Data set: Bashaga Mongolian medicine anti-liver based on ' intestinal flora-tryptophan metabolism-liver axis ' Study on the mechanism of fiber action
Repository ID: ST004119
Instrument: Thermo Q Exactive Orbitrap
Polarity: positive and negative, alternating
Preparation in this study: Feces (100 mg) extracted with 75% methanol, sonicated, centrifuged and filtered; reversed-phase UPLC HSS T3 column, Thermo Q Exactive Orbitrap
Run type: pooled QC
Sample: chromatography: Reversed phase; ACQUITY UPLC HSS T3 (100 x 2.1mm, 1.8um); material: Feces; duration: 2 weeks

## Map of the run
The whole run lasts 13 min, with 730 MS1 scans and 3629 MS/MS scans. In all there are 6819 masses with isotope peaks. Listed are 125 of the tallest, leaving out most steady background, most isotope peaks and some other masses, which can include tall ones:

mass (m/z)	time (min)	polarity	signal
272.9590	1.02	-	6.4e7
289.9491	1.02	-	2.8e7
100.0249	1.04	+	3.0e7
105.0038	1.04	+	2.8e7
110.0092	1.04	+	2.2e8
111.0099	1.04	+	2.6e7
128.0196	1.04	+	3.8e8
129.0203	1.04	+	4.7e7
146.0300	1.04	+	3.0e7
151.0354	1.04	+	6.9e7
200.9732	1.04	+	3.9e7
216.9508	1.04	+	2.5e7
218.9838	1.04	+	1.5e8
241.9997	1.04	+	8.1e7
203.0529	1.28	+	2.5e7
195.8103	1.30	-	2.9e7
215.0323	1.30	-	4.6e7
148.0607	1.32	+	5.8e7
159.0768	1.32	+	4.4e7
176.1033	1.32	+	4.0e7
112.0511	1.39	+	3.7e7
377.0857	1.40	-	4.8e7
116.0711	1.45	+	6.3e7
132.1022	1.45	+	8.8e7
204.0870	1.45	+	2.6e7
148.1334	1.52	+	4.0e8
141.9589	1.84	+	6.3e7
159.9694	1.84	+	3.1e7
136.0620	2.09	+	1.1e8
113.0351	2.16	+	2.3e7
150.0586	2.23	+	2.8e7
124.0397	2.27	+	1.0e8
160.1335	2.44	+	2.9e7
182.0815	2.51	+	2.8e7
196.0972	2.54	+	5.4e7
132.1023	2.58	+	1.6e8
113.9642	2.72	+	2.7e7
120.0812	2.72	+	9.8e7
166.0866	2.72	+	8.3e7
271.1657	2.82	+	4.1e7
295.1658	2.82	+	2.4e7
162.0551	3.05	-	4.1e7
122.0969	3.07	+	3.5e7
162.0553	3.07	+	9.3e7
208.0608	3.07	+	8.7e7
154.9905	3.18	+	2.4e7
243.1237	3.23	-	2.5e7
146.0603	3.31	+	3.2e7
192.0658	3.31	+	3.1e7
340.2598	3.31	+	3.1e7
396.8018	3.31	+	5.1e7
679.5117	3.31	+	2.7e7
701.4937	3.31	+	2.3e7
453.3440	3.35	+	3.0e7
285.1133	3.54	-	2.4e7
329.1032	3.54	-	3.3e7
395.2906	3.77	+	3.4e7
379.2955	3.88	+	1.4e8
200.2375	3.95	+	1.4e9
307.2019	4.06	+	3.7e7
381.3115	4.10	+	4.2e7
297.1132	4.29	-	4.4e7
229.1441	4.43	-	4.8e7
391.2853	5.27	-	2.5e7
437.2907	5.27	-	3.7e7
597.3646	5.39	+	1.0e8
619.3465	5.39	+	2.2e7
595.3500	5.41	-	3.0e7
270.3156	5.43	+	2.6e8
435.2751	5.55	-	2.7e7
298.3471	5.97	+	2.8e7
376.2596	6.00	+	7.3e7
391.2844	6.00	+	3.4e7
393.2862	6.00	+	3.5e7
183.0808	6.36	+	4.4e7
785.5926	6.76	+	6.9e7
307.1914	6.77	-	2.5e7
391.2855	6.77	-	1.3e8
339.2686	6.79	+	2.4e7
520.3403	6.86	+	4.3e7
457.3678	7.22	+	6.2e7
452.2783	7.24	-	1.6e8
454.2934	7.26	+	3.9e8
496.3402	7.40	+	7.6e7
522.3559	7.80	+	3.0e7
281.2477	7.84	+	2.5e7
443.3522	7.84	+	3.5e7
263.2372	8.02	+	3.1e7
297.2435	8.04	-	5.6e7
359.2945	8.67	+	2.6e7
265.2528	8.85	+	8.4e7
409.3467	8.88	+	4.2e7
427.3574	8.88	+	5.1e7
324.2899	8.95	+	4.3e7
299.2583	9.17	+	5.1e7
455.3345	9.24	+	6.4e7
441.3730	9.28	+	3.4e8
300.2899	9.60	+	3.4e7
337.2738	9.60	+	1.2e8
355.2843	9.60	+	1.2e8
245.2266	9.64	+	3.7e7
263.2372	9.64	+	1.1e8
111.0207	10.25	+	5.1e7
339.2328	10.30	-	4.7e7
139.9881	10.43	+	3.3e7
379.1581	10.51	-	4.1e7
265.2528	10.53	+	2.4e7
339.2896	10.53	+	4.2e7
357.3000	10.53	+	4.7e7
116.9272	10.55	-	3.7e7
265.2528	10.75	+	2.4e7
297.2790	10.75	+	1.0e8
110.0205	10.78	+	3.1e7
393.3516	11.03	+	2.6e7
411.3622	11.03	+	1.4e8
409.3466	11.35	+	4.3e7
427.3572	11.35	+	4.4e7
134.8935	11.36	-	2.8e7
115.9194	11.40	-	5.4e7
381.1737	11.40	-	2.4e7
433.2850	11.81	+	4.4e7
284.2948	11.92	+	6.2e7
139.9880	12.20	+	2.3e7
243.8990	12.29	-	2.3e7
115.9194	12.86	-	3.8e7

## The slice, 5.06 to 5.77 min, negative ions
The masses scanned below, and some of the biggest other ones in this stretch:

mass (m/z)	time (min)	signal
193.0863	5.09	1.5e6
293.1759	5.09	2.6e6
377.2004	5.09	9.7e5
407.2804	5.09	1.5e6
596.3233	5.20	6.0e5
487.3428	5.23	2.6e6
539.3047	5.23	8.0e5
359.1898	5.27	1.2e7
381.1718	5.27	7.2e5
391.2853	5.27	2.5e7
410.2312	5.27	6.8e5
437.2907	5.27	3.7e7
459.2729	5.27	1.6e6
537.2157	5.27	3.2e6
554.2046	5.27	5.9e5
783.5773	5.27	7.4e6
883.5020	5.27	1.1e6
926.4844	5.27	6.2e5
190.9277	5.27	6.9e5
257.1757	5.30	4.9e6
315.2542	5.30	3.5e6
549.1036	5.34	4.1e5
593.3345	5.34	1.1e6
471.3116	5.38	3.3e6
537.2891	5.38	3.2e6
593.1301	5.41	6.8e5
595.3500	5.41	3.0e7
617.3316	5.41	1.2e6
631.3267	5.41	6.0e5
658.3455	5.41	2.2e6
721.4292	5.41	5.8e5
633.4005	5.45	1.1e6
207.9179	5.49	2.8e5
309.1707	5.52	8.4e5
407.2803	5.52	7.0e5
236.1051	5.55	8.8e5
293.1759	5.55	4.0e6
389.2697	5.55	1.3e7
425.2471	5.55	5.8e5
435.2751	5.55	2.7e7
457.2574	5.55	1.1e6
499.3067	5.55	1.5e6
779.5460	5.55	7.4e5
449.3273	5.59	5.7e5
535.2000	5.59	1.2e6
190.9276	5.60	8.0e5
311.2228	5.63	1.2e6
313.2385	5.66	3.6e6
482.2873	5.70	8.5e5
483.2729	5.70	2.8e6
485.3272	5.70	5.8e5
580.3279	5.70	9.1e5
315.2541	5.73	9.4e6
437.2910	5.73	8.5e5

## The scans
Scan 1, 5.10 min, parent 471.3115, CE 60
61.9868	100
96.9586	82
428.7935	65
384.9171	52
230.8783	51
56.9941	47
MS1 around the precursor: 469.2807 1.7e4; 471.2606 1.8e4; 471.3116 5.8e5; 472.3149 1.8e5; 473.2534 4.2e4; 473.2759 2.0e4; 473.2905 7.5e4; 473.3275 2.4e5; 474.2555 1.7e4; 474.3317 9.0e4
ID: Ion formula probably C29H43O5-. This ion alone may not settle the call. Much of the strong signal is not assigned to this ion.

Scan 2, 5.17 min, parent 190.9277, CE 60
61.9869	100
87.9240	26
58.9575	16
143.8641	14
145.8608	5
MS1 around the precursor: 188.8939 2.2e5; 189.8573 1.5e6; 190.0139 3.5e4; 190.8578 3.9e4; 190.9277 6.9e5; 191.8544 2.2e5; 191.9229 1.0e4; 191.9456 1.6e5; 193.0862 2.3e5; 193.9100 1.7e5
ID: Likely inorganic or metal-containing ion.

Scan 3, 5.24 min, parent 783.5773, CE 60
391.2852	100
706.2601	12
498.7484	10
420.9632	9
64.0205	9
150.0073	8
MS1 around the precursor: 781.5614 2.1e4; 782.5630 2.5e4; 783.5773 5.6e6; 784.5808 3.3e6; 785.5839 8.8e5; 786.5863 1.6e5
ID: Ion formula probably C48H79O8-. This ion alone may not settle the call.

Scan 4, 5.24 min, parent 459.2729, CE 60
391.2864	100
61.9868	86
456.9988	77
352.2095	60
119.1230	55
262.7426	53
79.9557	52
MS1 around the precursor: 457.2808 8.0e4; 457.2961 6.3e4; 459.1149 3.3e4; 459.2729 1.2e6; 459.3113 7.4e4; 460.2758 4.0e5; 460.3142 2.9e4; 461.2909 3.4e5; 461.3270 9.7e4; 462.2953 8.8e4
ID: Composition C25H40NaO6-; not identified further. This ion alone may not settle the call. Much of the strong signal is not assigned to this ion.

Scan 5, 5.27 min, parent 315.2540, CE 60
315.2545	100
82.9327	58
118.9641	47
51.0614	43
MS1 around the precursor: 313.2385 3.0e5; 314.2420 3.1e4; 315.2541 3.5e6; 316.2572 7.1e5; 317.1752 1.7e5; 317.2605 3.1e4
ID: Ion formula probably C18H35O4-. Much of the strong signal is not assigned to this ion.

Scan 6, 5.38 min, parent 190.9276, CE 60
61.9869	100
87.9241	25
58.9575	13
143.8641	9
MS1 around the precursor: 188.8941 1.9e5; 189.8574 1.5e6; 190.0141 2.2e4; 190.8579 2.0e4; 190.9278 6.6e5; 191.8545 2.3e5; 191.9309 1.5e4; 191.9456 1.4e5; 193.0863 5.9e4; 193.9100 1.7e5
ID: Likely inorganic or metal-containing ion.

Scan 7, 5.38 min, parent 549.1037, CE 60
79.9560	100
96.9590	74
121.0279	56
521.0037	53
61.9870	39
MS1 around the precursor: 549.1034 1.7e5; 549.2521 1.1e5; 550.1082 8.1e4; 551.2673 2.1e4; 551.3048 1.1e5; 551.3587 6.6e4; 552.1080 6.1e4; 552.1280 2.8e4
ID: Likely inorganic or metal-containing ion.

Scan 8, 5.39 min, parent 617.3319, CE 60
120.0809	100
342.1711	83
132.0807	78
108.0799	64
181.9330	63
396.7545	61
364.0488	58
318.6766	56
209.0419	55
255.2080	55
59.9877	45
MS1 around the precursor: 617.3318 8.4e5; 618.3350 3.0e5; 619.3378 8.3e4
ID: Ion formula probably C32H48F3O8-. This ion alone may not settle the call. Much of the strong signal is not assigned to this ion.

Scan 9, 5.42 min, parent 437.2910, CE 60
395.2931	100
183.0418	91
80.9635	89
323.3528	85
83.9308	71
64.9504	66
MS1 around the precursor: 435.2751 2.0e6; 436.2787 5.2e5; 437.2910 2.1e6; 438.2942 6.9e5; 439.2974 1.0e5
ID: Composition C25H41O6-; not identified further. This scan alone may not settle the call. Much of the strong signal is not assigned to this ion.

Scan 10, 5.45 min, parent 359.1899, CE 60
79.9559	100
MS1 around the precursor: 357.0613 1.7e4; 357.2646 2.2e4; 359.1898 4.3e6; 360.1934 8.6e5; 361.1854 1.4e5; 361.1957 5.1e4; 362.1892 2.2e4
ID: Ion formula probably C18H31O5S-. This ion alone may not settle the call.

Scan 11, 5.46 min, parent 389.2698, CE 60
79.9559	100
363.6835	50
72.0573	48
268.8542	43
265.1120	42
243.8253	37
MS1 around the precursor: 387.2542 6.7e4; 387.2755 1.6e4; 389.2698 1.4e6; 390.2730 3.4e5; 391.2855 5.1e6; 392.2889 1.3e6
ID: Ion formula probably C24H37O4-. Much of the strong signal is not assigned to this ion.

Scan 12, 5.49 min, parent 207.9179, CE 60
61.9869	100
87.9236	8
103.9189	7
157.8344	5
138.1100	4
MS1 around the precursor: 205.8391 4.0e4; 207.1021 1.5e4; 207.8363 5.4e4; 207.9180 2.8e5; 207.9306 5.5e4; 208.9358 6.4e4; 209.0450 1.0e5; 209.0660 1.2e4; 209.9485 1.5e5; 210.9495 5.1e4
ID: Likely inorganic or metal-containing ion. This scan alone may not settle the call.

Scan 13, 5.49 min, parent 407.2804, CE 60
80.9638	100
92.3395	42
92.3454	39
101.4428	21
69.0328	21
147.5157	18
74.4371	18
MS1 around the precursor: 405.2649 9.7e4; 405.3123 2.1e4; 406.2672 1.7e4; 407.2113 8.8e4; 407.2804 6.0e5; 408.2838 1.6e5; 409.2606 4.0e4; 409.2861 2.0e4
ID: Ion formula probably C24H39O5-. This scan alone may not settle the call. Much of the strong signal is not assigned to this ion.

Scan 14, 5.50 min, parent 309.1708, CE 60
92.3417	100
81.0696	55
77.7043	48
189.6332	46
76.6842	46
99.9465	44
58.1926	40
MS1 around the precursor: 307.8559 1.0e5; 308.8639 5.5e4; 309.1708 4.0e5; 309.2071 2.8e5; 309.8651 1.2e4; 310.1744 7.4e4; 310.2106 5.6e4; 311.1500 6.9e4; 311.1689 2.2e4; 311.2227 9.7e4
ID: Ion formula probably C17H25O5-. This scan alone may not settle the call. Much of the strong signal is not assigned to this ion.

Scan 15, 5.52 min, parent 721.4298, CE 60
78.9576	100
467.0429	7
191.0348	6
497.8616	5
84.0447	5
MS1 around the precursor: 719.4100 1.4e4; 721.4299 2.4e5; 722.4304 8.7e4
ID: Ion formula probably C36H66O12P-.

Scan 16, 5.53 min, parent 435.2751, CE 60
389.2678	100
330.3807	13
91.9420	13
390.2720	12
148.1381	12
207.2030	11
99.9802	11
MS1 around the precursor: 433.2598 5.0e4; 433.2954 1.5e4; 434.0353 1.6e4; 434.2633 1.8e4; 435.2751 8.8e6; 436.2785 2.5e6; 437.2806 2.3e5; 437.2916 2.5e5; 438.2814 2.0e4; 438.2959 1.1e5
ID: Appears at about the same time as scan 11, and the two masses fit one molecule, C24H38O4, as [M-H]- there and [M+HCOO]- here. The ion is then C25H39O6-.

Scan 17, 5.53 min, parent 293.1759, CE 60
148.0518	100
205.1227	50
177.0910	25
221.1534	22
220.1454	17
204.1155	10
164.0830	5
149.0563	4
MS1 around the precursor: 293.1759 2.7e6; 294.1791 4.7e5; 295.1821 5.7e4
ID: Composition C17H25O4-; not identified further.

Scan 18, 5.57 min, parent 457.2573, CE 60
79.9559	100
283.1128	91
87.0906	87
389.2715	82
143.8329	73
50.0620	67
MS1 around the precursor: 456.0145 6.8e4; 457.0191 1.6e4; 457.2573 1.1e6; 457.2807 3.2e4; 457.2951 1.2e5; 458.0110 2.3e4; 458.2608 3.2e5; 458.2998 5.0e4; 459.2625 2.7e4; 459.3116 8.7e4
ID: Elutes with scan 11, and together they fit one molecule, C24H38O4, as [M-H]- there and [M-H+HCOONa]- here. That would make the ion C25H38NaO6-.

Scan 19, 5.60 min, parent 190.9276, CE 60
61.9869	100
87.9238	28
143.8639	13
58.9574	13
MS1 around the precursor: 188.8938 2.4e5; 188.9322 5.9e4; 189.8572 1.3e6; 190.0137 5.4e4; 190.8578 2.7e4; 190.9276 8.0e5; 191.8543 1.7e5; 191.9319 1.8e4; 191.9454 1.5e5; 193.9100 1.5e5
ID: Likely inorganic or metal-containing ion.

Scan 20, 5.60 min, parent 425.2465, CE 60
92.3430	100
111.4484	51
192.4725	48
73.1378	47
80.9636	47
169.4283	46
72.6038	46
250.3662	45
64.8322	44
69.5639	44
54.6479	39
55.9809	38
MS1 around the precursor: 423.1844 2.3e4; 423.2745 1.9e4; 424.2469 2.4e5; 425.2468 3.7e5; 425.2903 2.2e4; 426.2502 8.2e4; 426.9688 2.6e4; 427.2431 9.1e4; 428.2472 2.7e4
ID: Elutes with scan 11, and together they fit one molecule, C24H38O4, as [M-H]- there and [M+Cl]- here. The ion is then C24H38ClO4-.

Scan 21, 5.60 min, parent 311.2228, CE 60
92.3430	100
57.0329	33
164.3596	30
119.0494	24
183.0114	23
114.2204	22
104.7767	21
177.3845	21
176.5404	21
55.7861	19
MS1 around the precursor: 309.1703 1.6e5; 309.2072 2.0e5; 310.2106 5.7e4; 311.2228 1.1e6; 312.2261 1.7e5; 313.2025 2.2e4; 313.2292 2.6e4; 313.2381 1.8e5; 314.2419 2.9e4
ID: Ion formula probably C18H31O4-. Much of the strong signal is not assigned to this ion.

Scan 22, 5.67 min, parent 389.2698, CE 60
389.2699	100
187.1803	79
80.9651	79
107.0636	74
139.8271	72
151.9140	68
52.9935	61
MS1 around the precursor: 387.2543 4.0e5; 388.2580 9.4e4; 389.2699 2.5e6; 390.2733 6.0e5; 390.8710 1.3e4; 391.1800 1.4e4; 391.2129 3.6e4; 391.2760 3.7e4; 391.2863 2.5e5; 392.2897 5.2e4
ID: Ion formula probably C24H37O4-. Much of the strong signal is not assigned to this ion.

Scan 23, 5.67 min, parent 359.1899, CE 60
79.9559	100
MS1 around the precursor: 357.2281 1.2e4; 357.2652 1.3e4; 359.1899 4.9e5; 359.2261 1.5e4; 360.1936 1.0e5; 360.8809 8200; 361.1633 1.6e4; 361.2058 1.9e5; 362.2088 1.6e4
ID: Composition C18H31O5S-; not identified further. This ion alone may not settle the call.

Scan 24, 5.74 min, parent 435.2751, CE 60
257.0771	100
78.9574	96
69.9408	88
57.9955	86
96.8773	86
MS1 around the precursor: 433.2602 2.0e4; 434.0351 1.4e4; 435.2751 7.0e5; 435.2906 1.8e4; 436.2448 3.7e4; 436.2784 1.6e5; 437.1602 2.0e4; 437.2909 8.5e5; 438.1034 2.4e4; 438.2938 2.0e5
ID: This mass peaks at the same time as that of scan 11, and the two masses fit one molecule, C24H38O4, as [M-H]- there and [M+HCOO]- here. So this ion is probably C25H39O6-.

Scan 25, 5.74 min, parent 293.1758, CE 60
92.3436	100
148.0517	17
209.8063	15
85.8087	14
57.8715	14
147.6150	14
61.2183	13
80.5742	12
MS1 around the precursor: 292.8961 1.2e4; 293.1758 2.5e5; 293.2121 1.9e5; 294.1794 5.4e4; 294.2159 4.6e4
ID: Ion formula probably C17H25O4-. This scan alone may not settle the call. Much of the strong signal is not assigned to this ion.

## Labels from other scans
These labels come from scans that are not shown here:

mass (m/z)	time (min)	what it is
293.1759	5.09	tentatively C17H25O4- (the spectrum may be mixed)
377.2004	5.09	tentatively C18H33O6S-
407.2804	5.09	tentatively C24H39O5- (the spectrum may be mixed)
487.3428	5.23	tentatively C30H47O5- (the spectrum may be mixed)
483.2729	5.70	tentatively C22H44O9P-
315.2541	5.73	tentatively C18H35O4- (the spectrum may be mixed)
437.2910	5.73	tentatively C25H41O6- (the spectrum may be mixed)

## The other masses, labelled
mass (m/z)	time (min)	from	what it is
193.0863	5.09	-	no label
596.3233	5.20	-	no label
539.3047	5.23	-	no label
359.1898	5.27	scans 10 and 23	tentatively C18H31O5S-
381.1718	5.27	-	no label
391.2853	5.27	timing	probably [M-H]- of the molecule that gives 437.2907 (C24H40O4)
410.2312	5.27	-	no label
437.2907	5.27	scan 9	probably C25H41O6- (the spectrum may be mixed), which with 391.2853, 459.2729 and 783.5773 fits [M+HCOO]- of C24H40O4
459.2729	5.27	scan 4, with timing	probably [M-H+HCOONa]- of the molecule that gives 437.2907 (C24H40O4)
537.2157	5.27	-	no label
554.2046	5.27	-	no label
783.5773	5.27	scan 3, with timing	probably [2M-H]- of the molecule that gives 437.2907 (C24H40O4)
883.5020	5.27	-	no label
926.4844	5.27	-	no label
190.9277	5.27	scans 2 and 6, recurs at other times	probably an inorganic or metal-containing ion (perhaps background, or a peak's tail)
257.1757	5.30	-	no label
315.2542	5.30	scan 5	tentatively C18H35O4- (the spectrum may be mixed)
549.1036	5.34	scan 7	probably an inorganic or metal-containing ion
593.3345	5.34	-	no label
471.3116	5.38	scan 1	tentatively C29H43O5- (the spectrum may be mixed)
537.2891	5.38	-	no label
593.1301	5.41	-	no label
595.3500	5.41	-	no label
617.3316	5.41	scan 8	tentatively C32H48F3O8- (the spectrum may be mixed)
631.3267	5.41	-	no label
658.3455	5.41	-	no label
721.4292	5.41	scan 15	tentatively C36H66O12P-
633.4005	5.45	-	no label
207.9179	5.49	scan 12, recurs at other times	probably an inorganic or metal-containing ion (perhaps background, or a peak's tail)
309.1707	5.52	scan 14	tentatively C17H25O5- (the spectrum may be mixed)
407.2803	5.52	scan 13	tentatively C24H39O5- (the spectrum may be mixed)
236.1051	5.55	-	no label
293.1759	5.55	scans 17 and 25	probably C17H25O4-
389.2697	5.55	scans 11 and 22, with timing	probably [M-H]- of the molecule that gives 435.2751 (tentatively C24H38O4)
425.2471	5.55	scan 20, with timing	probably [M+Cl]- of the molecule that gives 435.2751 (tentatively C24H38O4)
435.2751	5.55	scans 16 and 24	tentatively C25H39O6-, which with 389.2697, 425.2471, 457.2574 and 779.5460 fits [M+HCOO]- of C24H38O4
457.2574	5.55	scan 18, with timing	probably [M-H+HCOONa]- of the molecule that gives 435.2751 (tentatively C24H38O4)
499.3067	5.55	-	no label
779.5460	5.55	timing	probably [2M-H]- of the molecule that gives 435.2751 (tentatively C24H38O4)
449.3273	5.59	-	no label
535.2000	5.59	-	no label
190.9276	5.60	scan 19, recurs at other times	probably an inorganic or metal-containing ion (perhaps background, or a peak's tail)
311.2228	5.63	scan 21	tentatively C18H31O4- (the spectrum may be mixed)
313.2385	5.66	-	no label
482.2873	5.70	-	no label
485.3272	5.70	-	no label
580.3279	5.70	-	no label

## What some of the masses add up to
- At 5.27 min, 4 masses probably come from one molecule, C24H40O4: 437.2907 [M+HCOO]-, 391.2853 [M-H]-, 459.2729 [M-H+HCOONa]- and 783.5773 [2M-H]-.
- At 5.55 min, 5 masses probably come from one molecule, C24H38O4: 435.2751 [M+HCOO]-, 389.2697 [M-H]-, 425.2471 [M+Cl]-, 457.2574 [M-H+HCOONa]- and 779.5460 [2M-H]-.